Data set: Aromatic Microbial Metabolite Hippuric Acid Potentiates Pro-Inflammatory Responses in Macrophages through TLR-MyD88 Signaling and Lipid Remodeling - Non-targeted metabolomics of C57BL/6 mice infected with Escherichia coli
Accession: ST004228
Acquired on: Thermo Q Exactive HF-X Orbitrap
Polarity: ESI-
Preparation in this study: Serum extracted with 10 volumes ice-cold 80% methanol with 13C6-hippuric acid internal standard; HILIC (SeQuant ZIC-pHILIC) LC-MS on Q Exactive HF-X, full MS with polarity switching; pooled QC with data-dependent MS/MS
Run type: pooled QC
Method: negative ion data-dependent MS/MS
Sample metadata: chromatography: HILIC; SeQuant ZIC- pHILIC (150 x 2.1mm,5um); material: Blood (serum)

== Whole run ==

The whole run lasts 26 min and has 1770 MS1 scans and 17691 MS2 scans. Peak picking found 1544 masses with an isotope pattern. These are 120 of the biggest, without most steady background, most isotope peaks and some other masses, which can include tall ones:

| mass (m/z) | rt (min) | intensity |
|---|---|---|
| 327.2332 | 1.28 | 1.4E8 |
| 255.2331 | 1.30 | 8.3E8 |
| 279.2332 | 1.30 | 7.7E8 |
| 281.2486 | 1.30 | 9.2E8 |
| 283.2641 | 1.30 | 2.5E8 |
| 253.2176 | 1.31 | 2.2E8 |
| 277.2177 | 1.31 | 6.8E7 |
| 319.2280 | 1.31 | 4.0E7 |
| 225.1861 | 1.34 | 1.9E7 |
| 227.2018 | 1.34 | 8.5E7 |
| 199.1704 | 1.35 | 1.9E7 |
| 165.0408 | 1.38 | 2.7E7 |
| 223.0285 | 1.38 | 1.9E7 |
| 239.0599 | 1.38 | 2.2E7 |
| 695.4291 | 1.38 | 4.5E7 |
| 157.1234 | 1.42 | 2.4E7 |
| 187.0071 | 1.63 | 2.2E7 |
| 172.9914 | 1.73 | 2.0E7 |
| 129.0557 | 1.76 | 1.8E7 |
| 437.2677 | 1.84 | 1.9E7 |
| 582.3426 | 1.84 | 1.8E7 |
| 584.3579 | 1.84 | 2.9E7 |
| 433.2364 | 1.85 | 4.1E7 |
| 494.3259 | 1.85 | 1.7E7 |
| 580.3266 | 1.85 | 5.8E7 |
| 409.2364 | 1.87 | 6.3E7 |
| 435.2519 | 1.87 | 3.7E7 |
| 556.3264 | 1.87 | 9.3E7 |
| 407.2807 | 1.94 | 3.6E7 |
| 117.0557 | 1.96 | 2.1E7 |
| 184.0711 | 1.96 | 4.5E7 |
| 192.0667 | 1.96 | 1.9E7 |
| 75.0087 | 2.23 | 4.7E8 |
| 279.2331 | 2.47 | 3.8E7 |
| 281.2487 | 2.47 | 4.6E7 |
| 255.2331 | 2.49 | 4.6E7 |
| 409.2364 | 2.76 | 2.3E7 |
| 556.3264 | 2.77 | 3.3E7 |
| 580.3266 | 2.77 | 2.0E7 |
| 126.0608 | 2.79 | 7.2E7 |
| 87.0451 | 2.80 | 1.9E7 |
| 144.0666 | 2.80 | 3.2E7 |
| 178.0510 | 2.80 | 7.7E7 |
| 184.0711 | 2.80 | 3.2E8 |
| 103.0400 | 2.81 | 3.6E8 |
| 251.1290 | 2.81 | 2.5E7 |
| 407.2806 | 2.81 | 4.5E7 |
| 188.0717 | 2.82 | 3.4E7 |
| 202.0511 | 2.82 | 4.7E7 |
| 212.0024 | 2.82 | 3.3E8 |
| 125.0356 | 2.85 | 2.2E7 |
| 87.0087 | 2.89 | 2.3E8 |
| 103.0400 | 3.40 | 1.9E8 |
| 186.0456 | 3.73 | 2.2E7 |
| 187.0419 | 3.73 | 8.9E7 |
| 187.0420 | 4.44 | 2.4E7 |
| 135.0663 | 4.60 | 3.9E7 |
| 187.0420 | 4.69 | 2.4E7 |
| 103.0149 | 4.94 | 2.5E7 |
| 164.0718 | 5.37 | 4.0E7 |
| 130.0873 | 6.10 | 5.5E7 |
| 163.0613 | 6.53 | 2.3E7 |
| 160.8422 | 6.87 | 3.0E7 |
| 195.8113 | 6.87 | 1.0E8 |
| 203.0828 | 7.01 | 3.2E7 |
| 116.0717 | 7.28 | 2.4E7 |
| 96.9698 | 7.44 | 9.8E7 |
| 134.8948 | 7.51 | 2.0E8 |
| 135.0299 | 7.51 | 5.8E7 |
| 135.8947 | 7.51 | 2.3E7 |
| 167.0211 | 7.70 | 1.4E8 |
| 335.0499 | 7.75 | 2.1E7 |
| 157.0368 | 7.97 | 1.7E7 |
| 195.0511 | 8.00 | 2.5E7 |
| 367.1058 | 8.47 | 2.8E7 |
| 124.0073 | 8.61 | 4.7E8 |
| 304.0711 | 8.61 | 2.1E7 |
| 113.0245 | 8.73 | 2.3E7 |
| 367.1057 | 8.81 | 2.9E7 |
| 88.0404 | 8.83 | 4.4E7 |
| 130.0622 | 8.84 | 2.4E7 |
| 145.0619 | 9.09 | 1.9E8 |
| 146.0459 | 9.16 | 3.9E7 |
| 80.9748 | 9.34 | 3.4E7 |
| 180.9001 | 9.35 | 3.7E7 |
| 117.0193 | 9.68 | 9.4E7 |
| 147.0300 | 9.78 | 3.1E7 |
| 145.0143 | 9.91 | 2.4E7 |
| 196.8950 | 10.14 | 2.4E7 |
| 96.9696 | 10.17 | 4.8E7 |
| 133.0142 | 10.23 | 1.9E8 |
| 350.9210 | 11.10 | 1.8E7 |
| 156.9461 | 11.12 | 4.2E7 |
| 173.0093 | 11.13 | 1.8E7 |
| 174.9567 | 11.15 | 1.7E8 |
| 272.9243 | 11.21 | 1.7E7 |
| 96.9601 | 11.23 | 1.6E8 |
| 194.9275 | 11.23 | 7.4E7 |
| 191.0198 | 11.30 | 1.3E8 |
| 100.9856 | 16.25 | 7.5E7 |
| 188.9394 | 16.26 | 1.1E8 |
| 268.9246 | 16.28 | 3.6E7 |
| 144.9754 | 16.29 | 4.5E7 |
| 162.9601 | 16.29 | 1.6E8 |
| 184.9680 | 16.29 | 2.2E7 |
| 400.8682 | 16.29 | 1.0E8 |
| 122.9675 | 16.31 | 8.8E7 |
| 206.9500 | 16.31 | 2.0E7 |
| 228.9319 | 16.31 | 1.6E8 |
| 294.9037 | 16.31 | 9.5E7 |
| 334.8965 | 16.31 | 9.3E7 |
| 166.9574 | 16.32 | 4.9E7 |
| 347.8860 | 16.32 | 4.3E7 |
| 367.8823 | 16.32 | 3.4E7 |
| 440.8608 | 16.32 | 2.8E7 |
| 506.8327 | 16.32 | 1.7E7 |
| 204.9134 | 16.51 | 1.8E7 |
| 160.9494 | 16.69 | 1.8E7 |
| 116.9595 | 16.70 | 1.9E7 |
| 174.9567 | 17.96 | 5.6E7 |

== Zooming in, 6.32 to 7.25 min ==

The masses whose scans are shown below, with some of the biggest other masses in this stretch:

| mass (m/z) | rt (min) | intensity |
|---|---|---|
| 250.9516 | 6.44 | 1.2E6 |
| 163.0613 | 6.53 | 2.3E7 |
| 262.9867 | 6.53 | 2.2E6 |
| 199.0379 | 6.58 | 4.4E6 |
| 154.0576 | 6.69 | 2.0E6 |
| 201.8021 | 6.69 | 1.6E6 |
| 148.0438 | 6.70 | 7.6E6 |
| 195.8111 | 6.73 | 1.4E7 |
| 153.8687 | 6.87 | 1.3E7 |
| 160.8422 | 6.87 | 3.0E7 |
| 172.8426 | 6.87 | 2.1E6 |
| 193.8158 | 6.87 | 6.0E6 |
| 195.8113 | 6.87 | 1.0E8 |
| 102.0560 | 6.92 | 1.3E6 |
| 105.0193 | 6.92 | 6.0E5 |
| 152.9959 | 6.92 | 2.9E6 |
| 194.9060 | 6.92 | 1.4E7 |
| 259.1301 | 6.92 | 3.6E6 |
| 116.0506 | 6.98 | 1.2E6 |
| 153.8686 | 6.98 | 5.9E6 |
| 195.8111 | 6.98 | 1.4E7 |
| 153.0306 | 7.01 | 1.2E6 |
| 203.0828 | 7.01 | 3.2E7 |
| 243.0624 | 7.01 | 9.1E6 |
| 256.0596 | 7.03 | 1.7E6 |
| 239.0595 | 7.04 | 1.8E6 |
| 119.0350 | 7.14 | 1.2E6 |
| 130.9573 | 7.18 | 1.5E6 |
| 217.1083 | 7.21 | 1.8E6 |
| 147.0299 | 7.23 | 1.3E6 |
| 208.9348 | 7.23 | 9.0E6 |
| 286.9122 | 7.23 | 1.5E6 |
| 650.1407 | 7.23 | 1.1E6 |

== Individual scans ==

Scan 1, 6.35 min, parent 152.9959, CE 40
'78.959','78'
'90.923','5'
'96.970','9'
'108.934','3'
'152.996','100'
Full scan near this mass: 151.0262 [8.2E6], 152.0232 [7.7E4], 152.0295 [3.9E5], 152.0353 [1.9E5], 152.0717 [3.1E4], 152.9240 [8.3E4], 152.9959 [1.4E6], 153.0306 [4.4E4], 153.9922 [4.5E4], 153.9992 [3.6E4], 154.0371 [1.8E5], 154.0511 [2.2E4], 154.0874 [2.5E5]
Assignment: Ion formula C3H6O5P-; adduct and structure open. May be an in-source fragment.
Annotated peaks:
m/z 152.996 C3H6O5P- precursor
m/z 96.970 H2O4P-
m/z 78.959 O3P-

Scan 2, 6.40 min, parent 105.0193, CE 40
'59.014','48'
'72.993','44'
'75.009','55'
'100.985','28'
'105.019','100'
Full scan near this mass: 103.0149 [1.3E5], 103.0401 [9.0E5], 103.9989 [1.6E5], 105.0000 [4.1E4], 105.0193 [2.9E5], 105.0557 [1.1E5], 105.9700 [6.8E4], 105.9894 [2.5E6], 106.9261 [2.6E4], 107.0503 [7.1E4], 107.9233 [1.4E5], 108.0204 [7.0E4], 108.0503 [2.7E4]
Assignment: Ion formula C3H5O4-; adduct and structure open.
Annotated peaks:
m/z 105.019 C3H5O4- precursor
m/z 75.009 C2H3O3-
m/z 72.993 C2HO3-
m/z 59.014 C2H3O2-

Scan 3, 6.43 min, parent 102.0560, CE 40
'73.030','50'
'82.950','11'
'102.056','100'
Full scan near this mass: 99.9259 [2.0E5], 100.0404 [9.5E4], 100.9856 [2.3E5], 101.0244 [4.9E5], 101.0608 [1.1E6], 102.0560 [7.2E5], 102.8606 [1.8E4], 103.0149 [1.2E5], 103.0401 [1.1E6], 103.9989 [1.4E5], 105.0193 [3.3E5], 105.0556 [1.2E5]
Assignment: C4H8NO2-; most likely C4H9NO2 as [M-H]-. No structure assigned. This scan alone may not settle the call.
Annotated peaks:
m/z 102.056 C4H8NO2- precursor
m/z 73.030 C3H5O2-
Structure candidates for C4H9NO2 [M-H]-, most likely first:
3-aminoisobutanoic acid, CC(CN)C(=O)O (13%)
not listed (87%)

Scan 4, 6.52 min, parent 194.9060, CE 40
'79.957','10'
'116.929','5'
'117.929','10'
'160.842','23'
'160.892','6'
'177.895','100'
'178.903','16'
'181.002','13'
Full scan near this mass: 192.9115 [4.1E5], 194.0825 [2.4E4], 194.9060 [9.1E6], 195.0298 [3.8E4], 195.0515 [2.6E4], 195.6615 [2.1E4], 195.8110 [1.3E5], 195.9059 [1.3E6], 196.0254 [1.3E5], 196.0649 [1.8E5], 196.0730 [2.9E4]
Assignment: Reads as inorganic or metal-containing ion.

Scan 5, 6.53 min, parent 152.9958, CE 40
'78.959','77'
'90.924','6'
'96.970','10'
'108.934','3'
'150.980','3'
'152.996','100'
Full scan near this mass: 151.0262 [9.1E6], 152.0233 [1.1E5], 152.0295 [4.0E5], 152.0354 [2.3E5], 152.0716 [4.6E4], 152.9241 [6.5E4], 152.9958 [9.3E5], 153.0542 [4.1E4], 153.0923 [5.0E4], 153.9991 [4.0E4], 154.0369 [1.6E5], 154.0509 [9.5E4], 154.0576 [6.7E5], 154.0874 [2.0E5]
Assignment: Reads as inorganic or metal-containing ion.

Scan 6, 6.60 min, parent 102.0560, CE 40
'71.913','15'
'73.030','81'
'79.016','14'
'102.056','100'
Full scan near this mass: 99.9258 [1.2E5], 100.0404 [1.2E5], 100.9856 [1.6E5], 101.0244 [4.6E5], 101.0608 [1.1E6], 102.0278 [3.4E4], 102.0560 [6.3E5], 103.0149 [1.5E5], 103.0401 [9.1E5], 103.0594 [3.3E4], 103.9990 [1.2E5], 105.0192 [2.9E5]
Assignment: C4H8NO2-; most likely C4H9NO2 as [M-H]-. No structure assigned.
Annotated peaks:
m/z 102.056 C4H8NO2- precursor
m/z 73.030 C3H5O2-
Structure candidates for C4H9NO2 [M-H]-, most likely first:
3-aminoisobutanoic acid, CC(CN)C(=O)O (12%)
not listed (88%)

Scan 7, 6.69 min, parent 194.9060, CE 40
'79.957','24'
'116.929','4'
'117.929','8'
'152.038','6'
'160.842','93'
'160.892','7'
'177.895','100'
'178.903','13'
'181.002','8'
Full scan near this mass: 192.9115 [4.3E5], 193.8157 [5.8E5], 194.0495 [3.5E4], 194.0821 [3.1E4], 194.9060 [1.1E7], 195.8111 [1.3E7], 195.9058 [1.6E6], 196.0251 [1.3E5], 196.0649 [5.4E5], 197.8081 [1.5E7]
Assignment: Reads as inorganic or metal-containing ion.

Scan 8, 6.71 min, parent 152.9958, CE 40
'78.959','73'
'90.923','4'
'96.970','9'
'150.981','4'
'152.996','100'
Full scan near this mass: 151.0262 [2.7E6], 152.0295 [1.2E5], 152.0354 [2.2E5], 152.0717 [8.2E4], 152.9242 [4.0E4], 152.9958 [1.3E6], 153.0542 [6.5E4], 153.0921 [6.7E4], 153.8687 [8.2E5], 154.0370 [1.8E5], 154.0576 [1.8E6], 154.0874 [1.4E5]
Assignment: Reads as inorganic or metal-containing ion.

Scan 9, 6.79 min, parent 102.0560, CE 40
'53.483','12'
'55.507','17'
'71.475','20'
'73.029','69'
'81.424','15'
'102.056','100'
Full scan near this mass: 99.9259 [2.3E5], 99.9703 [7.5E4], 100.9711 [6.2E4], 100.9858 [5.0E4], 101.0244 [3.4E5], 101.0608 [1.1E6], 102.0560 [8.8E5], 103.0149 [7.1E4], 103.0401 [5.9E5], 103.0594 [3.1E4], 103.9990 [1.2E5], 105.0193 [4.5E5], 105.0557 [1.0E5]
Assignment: C4H8NO2-; most likely C4H9NO2 as [M-H]-. No structure assigned. This scan alone may not settle the call.
Annotated peaks:
m/z 102.056 C4H8NO2- precursor
m/z 73.029 C3H5O2-
Structure candidates for C4H9NO2 [M-H]-, most likely first:
3-aminoisobutanoic acid, CC(CN)C(=O)O (11%)
not listed (89%)

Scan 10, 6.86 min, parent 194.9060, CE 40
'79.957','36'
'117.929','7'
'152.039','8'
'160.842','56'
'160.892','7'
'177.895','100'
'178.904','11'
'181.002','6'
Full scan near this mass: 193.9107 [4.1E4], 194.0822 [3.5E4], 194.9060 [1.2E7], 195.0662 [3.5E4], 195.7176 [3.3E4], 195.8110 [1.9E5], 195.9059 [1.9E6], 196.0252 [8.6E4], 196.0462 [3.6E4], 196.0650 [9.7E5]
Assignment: Reads as inorganic or metal-containing ion.

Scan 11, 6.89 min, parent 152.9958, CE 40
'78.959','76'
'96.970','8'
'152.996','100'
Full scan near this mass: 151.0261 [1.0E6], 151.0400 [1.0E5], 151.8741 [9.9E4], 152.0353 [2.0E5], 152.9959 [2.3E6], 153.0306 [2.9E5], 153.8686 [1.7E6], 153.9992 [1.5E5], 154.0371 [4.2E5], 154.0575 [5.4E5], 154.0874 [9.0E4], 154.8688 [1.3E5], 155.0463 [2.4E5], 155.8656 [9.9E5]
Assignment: Reads as inorganic or metal-containing ion.

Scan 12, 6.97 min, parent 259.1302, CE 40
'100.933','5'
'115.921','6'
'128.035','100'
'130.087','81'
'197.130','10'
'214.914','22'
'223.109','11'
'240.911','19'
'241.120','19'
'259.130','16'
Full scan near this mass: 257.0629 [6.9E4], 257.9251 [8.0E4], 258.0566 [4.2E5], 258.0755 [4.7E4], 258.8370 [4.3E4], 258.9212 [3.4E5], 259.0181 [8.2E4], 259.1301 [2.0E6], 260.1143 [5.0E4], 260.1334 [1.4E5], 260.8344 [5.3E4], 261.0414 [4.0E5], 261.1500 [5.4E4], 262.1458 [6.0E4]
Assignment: Ion formula C11H19N2O5-; adduct and structure open. Likely class: Carboxylic acids and derivatives.
Annotated peaks:
m/z 259.130 C11H19N2O5- precursor
m/z 241.120 C11H17N2O4-
m/z 223.109 C11H15N2O3-
m/z 197.130 C10H17N2O2-
m/z 130.087 C6H12NO2-
m/z 128.035 C5H6NO3-

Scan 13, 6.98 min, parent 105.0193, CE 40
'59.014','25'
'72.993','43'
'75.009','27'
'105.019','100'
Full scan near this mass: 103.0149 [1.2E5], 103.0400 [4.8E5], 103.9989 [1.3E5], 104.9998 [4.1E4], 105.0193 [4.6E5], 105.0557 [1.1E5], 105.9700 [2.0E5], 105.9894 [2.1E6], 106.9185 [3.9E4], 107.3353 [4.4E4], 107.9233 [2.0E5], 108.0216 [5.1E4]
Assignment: Ion formula C3H5O4-; adduct and structure open.
Annotated peaks:
m/z 105.019 C3H5O4- precursor
m/z 75.009 C2H3O3-
m/z 72.993 C2HO3-
m/z 59.014 C2H3O2-

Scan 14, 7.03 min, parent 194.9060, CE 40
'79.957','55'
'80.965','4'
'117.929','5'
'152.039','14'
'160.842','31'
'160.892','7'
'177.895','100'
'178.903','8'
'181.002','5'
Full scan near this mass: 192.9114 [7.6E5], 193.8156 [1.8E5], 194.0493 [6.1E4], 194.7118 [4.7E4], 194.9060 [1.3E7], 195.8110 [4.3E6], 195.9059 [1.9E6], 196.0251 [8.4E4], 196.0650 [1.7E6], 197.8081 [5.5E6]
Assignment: Reads as inorganic or metal-containing ion.

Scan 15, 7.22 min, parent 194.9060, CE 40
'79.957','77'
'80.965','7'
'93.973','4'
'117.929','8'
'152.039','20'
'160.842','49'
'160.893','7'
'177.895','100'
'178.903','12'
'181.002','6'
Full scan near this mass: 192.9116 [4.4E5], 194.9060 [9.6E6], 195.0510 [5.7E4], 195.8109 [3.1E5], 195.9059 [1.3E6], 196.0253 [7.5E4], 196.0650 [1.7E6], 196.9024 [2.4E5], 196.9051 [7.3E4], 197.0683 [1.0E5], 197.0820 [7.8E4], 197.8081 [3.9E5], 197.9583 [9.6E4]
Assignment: Reads as inorganic or metal-containing ion.

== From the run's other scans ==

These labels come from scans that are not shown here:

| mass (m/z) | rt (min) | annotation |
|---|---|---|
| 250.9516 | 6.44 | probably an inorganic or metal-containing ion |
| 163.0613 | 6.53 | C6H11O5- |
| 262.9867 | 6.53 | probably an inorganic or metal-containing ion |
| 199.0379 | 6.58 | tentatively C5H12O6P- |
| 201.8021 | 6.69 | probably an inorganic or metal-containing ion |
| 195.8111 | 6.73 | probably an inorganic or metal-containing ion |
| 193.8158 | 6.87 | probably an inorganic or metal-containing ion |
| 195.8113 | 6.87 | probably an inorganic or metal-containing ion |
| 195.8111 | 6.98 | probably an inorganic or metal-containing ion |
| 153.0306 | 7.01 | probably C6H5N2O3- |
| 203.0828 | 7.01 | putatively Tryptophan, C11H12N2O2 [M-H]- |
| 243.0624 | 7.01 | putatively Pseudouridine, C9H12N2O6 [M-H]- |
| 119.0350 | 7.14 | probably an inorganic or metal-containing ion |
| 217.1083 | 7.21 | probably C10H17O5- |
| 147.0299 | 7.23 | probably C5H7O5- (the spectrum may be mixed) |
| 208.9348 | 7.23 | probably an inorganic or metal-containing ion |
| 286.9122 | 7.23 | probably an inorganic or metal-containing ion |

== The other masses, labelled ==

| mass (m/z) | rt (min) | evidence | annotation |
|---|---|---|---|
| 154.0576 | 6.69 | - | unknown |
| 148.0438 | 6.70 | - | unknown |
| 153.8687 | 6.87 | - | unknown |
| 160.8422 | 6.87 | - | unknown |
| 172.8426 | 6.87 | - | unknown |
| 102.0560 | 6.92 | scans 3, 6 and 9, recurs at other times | probably C4H9NO2 [M-H]- (perhaps background, or a peak's tail) |
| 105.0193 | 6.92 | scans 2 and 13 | C3H5O4- |
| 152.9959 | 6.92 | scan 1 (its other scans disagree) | probably C3H6O5P- |
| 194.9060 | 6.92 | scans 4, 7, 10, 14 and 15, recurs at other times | probably an inorganic or metal-containing ion (perhaps background, or a peak's tail) |
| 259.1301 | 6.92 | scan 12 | C11H19N2O5- |
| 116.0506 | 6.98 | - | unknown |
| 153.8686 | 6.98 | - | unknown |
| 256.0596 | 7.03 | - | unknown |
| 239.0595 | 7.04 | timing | probably [M+Cl]- of the molecule that gives 203.0828 (putatively Tryptophan) |
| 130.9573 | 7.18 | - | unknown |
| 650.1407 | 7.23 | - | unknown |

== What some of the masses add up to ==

- At 7.01 min, 2 masses probably come from one molecule, putatively Tryptophan (C11H12N2O2): 203.0828 [M-H]- and 239.0595 [M+Cl]-.